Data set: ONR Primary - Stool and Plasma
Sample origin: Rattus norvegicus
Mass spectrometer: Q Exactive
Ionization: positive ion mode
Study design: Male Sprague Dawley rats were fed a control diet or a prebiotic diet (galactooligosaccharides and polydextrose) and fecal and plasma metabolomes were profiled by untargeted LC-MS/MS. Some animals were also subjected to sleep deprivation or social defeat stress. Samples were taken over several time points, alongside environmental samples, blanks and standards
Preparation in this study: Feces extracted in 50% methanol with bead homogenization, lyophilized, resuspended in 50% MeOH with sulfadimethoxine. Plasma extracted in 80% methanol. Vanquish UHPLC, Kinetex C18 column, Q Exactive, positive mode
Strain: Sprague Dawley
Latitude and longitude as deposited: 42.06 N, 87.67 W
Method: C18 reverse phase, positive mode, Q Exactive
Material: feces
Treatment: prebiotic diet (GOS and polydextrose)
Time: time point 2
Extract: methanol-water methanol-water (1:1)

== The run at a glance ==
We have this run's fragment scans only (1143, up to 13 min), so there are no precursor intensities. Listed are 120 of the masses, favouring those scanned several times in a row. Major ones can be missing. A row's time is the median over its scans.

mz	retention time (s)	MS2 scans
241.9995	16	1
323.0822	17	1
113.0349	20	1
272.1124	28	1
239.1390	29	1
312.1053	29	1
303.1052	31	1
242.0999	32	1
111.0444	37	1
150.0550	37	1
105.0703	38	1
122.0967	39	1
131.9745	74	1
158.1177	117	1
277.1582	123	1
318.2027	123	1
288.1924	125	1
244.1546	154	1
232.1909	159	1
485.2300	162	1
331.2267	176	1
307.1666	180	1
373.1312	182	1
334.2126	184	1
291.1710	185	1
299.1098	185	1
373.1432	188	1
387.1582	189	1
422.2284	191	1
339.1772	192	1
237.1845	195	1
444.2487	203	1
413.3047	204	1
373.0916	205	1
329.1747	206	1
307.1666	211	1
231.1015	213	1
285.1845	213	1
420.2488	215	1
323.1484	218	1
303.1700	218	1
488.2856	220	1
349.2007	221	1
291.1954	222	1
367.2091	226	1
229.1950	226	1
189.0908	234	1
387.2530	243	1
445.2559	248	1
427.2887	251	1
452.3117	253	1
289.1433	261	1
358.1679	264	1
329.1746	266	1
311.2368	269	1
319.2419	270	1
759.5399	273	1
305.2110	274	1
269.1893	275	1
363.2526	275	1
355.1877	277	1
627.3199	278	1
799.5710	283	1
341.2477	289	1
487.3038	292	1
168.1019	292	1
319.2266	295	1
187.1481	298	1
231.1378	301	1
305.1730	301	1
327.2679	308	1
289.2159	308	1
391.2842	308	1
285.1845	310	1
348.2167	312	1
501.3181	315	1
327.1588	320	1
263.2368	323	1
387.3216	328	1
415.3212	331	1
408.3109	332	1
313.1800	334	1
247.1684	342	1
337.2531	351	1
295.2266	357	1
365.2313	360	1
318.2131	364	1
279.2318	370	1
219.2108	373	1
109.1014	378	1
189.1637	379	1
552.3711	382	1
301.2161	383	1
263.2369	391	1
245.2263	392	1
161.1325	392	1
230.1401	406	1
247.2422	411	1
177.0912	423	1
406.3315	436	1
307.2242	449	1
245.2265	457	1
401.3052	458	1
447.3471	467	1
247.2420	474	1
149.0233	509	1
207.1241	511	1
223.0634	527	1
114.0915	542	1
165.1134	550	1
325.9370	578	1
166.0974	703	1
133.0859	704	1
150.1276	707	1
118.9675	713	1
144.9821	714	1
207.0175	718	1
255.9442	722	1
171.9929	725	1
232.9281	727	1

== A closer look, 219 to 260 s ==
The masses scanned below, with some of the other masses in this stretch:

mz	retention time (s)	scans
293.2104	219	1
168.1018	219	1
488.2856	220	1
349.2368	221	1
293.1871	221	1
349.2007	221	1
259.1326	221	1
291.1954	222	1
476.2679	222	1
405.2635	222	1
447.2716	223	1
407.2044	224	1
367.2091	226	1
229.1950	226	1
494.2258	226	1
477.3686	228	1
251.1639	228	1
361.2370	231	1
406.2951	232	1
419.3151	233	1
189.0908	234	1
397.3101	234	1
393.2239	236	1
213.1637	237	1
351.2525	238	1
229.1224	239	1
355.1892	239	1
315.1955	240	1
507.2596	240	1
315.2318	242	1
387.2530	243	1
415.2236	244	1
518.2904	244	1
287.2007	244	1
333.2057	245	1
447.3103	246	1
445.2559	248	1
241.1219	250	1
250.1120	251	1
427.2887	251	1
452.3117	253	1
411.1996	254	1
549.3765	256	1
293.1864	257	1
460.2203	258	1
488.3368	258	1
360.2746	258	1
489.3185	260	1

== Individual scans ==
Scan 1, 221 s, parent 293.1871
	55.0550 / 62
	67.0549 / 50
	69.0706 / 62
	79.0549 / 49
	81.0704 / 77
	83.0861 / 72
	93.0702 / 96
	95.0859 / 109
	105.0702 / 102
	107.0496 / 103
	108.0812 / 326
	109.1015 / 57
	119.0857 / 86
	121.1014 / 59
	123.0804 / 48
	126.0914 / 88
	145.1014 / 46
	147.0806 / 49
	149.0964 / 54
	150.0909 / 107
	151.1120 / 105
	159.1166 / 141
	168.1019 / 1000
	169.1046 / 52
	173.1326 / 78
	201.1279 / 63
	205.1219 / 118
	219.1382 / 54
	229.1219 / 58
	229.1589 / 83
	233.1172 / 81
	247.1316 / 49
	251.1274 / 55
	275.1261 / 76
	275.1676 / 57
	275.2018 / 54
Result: Tentative composition C19H26NaO+. Another ion of the same compound would help confirm this. Much of the strong signal is not assigned to this ion.

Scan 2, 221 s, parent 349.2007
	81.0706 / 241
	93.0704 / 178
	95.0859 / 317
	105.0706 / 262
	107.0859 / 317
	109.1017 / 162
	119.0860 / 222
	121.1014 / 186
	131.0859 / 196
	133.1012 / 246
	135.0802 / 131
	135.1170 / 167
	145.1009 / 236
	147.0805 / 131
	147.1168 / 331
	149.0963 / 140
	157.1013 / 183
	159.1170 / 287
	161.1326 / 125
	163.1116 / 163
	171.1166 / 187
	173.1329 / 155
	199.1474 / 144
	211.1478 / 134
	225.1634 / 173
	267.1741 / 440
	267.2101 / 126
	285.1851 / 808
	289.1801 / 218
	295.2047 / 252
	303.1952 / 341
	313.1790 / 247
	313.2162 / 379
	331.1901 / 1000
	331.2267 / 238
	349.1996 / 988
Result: Ion C20H29O5+, likely [M+H]+ of C20H28O5; structure open.
Peaks:
349.1996 C20H29O5+ precursor
331.1901 C20H27O4+
303.1952 C19H27O3+
289.1801 C18H25O3+
285.1851 C19H25O2+
267.1741 C19H23O+
225.1634 C17H21+
211.1478 C16H19+
173.1329 C13H17+
171.1166 C13H15+
163.1116 C11H15O+
161.1326 C12H17+
159.1170 C12H15+
157.1013 C12H13+
149.0963 C10H13O+
147.1168 C11H15+
147.0805 C10H11O+
145.1009 C11H13+
135.1170 C10H15+
135.0802 C9H11O+
133.1012 C10H13+
131.0859 C10H11+
121.1014 C9H13+
119.0860 C9H11+
109.1017 C8H13+
107.0859 C8H11+
105.0706 C8H9+
95.0859 C7H11+
93.0704 C7H9+
81.0706 C6H9+

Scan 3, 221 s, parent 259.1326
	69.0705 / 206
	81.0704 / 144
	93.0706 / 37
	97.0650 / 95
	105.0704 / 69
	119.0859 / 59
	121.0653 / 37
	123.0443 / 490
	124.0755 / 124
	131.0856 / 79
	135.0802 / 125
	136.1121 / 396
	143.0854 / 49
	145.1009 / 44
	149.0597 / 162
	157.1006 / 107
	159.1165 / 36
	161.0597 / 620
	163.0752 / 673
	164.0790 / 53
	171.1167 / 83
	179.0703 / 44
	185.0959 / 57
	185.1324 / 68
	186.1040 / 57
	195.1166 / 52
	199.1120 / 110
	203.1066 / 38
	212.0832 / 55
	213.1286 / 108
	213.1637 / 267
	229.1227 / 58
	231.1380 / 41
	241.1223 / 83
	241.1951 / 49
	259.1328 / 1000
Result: Ion formula C16H19O3+; adduct and structure open.
Peaks:
259.1328 C16H19O3+ precursor
241.1223 C16H17O2+
231.1380 C15H19O2+
229.1227 C15H17O2+
213.1286 C15H17O+
203.1066 C13H15O2+
199.1120 C14H15O+
195.1166 C15H15+
185.1324 C14H17+
185.0959 C13H13O+
179.0703 C10H11O3+
171.1167 C13H15+
163.0752 C10H11O2+
161.0597 C10H9O2+
159.1165 C12H15+
157.1006 C12H13+
149.0597 C9H9O2+
145.1009 C11H13+
143.0854 C11H11+
135.0802 C9H11O+
131.0856 C10H11+
123.0443 C7H7O2+
121.0653 C8H9O+
119.0859 C9H11+
105.0704 C8H9+
97.0650 C6H9O+
93.0706 C7H9+
81.0704 C6H9+
69.0705 C5H9+

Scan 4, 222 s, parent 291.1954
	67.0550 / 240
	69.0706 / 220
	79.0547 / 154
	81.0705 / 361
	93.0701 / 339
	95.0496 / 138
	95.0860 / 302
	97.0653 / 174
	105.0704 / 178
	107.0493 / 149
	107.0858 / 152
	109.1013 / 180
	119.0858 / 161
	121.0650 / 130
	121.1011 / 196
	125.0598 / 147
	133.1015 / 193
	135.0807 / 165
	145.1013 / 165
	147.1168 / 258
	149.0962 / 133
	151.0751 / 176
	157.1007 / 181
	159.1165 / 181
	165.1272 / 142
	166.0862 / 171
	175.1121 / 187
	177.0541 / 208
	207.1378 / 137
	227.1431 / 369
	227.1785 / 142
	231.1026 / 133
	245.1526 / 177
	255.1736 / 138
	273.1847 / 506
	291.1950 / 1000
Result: Ion formula C18H27O3+; adduct and structure open.
Peaks:
291.1950 C18H27O3+ precursor
273.1847 C18H25O2+
227.1431 C16H19O+
207.1378 C13H19O2+
177.0541 C10H9O3+
175.1121 C12H15O+
165.1272 C11H17O+
159.1165 C12H15+
157.1007 C12H13+
151.0751 C9H11O2+
149.0962 C10H13O+
147.1168 C11H15+
145.1013 C11H13+
135.0807 C9H11O+
133.1015 C10H13+
125.0598 C7H9O2+
121.1011 C9H13+
121.0650 C8H9O+
119.0858 C9H11+
109.1013 C8H13+
107.0858 C8H11+
107.0493 C7H7O+
105.0704 C8H9+
97.0653 C6H9O+
95.0860 C7H11+
95.0496 C6H7O+
93.0701 C7H9+
81.0705 C6H9+
79.0547 C6H7+
69.0706 C5H9+
67.0550 C5H7+

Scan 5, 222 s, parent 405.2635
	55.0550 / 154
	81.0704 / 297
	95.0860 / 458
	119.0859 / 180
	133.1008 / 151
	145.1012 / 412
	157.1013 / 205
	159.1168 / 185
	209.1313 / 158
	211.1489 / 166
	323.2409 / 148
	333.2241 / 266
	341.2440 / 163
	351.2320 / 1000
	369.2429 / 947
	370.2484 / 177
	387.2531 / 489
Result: Ion C24H37O5+, likely [M+H]+ of C24H36O5; structure open. Class: Steroids and steroid derivatives.
Peaks:
387.2531 C24H35O4+
369.2429 C24H33O3+
351.2320 C24H31O2+
211.1489 C16H19+
159.1168 C12H15+
157.1013 C12H13+
145.1012 C11H13+
133.1008 C10H13+
119.0859 C9H11+
95.0860 C7H11+
81.0704 C6H9+
55.0550 C4H7+

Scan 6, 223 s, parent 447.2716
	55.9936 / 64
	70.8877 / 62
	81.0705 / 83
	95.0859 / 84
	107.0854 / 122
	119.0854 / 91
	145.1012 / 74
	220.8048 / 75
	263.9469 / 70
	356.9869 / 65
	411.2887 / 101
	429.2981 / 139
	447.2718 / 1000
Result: Tentative composition C24H40NaO6+. This scan alone may not settle the call.

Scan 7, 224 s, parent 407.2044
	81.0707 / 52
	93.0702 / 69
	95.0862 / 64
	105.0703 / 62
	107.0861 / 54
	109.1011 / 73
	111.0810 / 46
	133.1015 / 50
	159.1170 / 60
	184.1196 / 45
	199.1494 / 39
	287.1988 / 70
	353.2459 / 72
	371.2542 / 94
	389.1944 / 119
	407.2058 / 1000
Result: Tentative composition C20H32NaO7+.
Peaks:
407.2058 C20H32NaO7+ precursor
389.1944 C20H30NaO6+
287.1988 C17H28NaO2+
199.1494 C15H19+
159.1170 C12H15+
133.1015 C10H13+
111.0810 C7H11O+
109.1011 C8H13+
107.0861 C8H11+
105.0703 C8H9+
95.0862 C7H11+
93.0702 C7H9+
81.0707 C6H9+

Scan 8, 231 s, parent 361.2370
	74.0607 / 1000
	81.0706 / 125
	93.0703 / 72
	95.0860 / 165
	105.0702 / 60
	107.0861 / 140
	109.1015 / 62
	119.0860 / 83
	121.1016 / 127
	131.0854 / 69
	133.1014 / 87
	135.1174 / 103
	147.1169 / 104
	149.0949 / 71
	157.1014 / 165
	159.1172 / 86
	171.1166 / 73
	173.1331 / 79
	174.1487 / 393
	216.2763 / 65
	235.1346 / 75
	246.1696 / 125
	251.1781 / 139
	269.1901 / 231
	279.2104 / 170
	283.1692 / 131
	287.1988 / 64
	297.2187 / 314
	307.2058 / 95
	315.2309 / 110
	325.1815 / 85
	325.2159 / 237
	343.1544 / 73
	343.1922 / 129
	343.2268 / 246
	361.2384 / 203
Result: Tentative composition C22H33O4+.

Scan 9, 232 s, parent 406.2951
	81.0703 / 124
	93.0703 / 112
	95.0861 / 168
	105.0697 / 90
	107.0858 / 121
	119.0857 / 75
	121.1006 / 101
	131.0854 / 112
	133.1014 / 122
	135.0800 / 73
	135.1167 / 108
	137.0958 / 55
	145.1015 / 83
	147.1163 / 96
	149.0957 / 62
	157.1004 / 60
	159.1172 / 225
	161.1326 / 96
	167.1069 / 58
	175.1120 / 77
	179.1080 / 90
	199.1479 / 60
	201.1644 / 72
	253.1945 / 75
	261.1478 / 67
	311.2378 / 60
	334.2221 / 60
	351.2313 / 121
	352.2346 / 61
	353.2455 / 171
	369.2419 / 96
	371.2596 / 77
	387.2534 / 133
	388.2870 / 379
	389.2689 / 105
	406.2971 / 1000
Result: Tentative composition C24H40NO4+.
Peaks:
406.2971 C24H40NO4+ precursor
389.2689 C24H37O4+
371.2596 C24H35O3+
311.2378 C22H31O+
201.1644 C15H21+
199.1479 C15H19+
175.1120 C12H15O+
167.1069 C10H15O2+
161.1326 C12H17+
159.1172 C12H15+
157.1004 C12H13+
149.0957 C10H13O+
147.1163 C11H15+
145.1015 C11H13+
137.0958 C9H13O+
135.1167 C10H15+
135.0800 C9H11O+
133.1014 C10H13+
131.0854 C10H11+
121.1006 C9H13+
119.0857 C9H11+
107.0858 C8H11+
105.0697 C8H9+
95.0861 C7H11+
93.0703 C7H9+
81.0703 C6H9+

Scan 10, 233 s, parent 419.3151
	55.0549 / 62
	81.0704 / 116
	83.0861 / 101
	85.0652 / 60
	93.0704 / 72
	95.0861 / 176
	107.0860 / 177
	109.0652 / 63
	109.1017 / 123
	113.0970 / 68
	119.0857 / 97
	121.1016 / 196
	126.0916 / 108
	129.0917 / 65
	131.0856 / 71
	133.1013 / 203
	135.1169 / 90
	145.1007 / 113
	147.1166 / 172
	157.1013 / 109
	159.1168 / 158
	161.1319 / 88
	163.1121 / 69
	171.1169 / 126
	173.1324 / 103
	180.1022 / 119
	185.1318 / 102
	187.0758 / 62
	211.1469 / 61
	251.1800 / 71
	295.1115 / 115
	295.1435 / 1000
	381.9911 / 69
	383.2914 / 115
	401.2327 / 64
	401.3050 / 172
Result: Ion formula C26H43O4+; adduct and structure open. This scan alone may not settle the call.
Peaks:
401.3050 C26H41O3+
187.0758 C12H11O2+
185.1318 C14H17+
173.1324 C13H17+
171.1169 C13H15+
163.1121 C11H15O+
161.1319 C12H17+
159.1168 C12H15+
157.1013 C12H13+
147.1166 C11H15+
145.1007 C11H13+
135.1169 C10H15+
133.1013 C10H13+
131.0856 C10H11+
129.0917 C7H13O2+
121.1016 C9H13+
119.0857 C9H11+
113.0970 C7H13O+
109.1017 C8H13+
109.0652 C7H9O+
107.0860 C8H11+
95.0861 C7H11+
93.0704 C7H9+
85.0652 C5H9O+
83.0861 C6H11+
81.0704 C6H9+
55.0549 C4H7+

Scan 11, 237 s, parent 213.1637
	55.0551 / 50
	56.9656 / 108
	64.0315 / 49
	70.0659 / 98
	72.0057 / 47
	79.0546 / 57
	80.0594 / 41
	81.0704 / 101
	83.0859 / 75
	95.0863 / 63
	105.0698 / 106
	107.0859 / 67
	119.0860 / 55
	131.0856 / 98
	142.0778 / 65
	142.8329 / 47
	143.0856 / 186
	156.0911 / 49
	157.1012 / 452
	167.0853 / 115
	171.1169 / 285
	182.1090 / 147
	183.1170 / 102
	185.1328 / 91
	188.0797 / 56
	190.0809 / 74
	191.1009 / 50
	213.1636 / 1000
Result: Precursor loses C2H4 to 185.1328, C3H6 to 171.1169, C4H8 to 157.1012. Fragments with one fitting formula: 171.1169 C13H15+, 157.1012 C12H13+, 143.0856 C11H11+, 131.0856 C10H11+, 119.0860 C9H11+, 107.0859 C8H11+, 105.0698 C8H9+, 83.0859 C6H11+, 81.0704 C6H9+, 79.0546 C6H7+.

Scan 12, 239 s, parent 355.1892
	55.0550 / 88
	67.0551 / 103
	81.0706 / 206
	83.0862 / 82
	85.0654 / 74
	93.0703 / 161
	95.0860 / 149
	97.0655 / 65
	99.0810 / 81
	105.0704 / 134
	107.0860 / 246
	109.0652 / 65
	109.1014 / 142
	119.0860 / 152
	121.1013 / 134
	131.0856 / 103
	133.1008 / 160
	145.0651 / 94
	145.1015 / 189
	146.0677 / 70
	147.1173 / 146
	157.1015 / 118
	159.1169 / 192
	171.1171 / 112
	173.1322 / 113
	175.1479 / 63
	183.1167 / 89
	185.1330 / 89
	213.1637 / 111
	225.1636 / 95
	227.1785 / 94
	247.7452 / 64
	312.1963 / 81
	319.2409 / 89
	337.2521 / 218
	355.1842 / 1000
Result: Fragments with one fitting formula: 171.1171 C13H15+, 159.1169 C12H15+, 157.1015 C12H13+, 147.1173 C11H15+, 145.1015 C11H13+, 131.0856 C10H11+, 121.1013 C9H13+, 119.0860 C9H11+, 109.1014 C8H13+, 109.0652 C7H9O+, 107.0860 C8H11+, 105.0704 C8H9+, 99.0810 C6H11O+, 95.0860 C7H11+, 93.0703 C7H9+.

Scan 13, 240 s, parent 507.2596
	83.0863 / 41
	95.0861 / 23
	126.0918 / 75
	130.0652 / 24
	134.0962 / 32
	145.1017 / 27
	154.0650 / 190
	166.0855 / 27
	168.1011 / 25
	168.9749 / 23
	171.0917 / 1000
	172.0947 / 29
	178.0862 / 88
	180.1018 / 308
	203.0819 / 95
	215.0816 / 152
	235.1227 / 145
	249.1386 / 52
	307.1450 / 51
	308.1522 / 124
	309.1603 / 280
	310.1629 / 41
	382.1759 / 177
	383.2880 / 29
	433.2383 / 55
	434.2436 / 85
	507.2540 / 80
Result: Tentative composition C28H35N4O5+.
Peaks:
434.2436 C26H32N3O3+
382.1759 C21H24N3O4+
309.1603 C19H21N2O2+
308.1522 C19H20N2O2+•
307.1450 C19H19N2O2+
249.1386 C17H17N2+
235.1227 C16H15N2+
215.0816 C12H11N2O2+
203.0819 C11H11N2O2+
180.1018 C10H14NO2+
178.0862 C10H12NO2+
171.0917 C11H11N2+
154.0650 C11H8N+
126.0918 C7H12NO+
83.0863 C6H11+

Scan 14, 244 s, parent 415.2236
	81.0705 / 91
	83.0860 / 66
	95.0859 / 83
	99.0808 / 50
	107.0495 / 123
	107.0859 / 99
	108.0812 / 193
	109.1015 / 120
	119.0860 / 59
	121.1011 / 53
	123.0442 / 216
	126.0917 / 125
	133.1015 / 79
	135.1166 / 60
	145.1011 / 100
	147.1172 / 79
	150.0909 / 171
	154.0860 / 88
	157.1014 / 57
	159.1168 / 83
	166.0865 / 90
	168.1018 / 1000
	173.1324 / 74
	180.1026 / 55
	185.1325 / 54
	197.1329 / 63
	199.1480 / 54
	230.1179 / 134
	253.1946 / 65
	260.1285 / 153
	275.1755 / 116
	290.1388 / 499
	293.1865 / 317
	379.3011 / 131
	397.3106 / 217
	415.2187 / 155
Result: Tentative composition C23H31N2O5+.
Peaks:
415.2187 C23H31N2O5+ precursor
293.1865 C16H25N2O3+
290.1388 C16H20NO4+
275.1755 C16H23N2O2+
260.1285 C15H18NO3+
253.1946 C19H25+
230.1179 C14H16NO2+
199.1480 C15H19+
197.1329 C15H17+
185.1325 C14H17+
180.1026 C10H14NO2+
173.1324 C13H17+
168.1018 C9H14NO2+
166.0865 C9H12NO2+
159.1168 C12H15+
157.1014 C12H13+
154.0860 C8H12NO2+
150.0909 C9H12NO+
147.1172 C11H15+
145.1011 C11H13+
135.1166 C10H15+
133.1015 C10H13+
126.0917 C7H12NO+
123.0442 C7H7O2+
121.1011 C9H13+
119.0860 C9H11+
109.1015 C8H13+
108.0812 C7H10N+
107.0859 C8H11+
107.0495 C7H7O+
99.0808 C6H11O+
95.0859 C7H11+
83.0860 C6H11+
81.0705 C6H9+

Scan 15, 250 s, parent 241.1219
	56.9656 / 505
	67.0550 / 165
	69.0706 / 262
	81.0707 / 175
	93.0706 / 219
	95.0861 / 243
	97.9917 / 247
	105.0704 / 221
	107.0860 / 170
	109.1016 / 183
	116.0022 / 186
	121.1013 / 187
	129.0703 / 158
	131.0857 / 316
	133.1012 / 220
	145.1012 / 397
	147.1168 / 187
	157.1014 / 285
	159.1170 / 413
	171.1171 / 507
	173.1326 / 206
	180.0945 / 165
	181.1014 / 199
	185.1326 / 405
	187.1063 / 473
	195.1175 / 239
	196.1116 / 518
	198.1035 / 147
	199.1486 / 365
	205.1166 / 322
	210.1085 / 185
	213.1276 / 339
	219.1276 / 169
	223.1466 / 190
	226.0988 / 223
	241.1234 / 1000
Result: Tentative composition C16H17O2+. This scan alone may not settle the call.
Peaks:
241.1234 C16H17O2+ precursor
226.0988 C15H14O2+•
213.1276 C15H17O+
198.1035 C14H14O+•
195.1175 C15H15+
185.1326 C14H17+
181.1014 C14H13+
180.0945 C14H12+•
171.1171 C13H15+
159.1170 C12H15+
157.1014 C12H13+
145.1012 C11H13+
133.1012 C10H13+
131.0857 C10H11+
129.0703 C10H9+
121.1013 C9H13+
109.1016 C8H13+
107.0860 C8H11+
105.0704 C8H9+
95.0861 C7H11+
93.0706 C7H9+
81.0707 C6H9+
69.0706 C5H9+
67.0550 C5H7+

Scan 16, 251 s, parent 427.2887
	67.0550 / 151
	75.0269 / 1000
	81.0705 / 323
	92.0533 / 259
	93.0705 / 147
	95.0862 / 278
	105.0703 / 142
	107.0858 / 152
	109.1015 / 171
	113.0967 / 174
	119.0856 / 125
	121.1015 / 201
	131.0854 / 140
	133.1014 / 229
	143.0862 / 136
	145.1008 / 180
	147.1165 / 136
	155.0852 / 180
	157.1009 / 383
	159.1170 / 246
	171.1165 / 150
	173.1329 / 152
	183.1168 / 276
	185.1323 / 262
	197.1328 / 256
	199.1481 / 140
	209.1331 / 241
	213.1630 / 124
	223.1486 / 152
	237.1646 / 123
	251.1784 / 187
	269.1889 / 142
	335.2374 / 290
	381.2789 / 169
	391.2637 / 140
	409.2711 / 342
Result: Fragments with one fitting formula: 173.1329 C13H17+, 159.1170 C12H15+, 143.0862 C11H11+, 133.1014 C10H13+, 131.0854 C10H11+, 121.1015 C9H13+, 119.0856 C9H11+, 113.0967 C7H13O+, 109.1015 C8H13+, 107.0858 C8H11+, 105.0703 C8H9+, 95.0862 C7H11+, 93.0705 C7H9+, 81.0705 C6H9+.

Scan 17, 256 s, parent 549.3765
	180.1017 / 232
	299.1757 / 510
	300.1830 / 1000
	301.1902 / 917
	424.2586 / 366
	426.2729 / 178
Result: Tentative composition C30H54NaO7+. Another ion of the same compound would help confirm this.

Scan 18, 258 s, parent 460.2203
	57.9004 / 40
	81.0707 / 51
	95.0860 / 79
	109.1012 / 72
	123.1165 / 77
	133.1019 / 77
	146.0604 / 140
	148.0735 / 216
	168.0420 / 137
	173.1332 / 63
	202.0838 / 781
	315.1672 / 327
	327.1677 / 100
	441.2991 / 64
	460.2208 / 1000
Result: Tentative composition C25H31N3NaO4+.
Peaks:
460.2208 C25H31N3NaO4+ precursor
327.1677 C17H24N2NaO3+
202.0838 C10H13NNaO2+
173.1332 C13H17+
168.0420 C9H7NNaO+
148.0735 C7H11NNaO+
146.0604 C9H8NO+
133.1019 C10H13+
123.1165 C9H15+
109.1012 C8H13+
95.0860 C7H11+
81.0707 C6H9+

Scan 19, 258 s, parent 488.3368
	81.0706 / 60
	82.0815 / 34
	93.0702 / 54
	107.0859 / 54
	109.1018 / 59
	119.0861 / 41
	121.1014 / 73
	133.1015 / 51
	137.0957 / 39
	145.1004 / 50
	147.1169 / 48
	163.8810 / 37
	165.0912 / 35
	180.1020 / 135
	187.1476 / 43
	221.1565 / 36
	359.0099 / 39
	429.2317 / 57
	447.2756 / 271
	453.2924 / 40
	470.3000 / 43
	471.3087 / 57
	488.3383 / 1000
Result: Tentative composition C29H46NO5+.
Peaks:
488.3383 C29H46NO5+ precursor
187.1476 C14H19+
180.1020 C10H14NO2+
165.0912 C10H13O2+
147.1169 C11H15+
137.0957 C9H13O+
133.1015 C10H13+
121.1014 C9H13+
119.0861 C9H11+
109.1018 C8H13+
107.0859 C8H11+
93.0702 C7H9+
81.0706 C6H9+

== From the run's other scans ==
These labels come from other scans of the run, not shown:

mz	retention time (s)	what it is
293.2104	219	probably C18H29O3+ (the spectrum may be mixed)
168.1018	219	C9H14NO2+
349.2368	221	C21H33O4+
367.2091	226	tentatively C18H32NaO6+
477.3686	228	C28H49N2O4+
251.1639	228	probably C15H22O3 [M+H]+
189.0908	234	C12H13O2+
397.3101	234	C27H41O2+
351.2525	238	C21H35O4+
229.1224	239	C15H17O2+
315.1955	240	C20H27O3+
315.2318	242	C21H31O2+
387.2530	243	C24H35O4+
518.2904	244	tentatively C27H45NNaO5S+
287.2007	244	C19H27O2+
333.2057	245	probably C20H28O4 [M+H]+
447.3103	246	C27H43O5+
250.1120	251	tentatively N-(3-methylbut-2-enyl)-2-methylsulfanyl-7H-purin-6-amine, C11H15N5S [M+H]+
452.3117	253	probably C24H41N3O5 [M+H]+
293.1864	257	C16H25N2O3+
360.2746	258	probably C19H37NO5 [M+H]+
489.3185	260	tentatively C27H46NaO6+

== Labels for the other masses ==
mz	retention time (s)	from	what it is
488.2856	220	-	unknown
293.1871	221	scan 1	tentatively C19H26NaO+ (the spectrum may be mixed)
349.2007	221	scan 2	probably C20H28O5 [M+H]+
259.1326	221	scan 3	C16H19O3+
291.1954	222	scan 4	C18H27O3+
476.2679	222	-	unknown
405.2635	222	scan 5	probably C24H36O5 [M+H]+
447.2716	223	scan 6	tentatively C24H40NaO6+
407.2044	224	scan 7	tentatively C20H32NaO7+
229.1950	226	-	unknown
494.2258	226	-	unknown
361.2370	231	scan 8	tentatively C22H33O4+
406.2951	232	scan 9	tentatively C24H40NO4+
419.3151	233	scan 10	probably C26H43O4+
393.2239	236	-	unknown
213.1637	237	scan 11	unknown
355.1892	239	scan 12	unknown
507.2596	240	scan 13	tentatively C28H35N4O5+
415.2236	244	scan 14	tentatively C23H31N2O5+
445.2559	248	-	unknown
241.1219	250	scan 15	tentatively C16H17O2+
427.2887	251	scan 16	unknown
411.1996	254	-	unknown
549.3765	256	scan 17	tentatively C30H54NaO7+
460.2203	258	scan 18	tentatively C25H31N3NaO4+
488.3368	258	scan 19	tentatively C29H46NO5+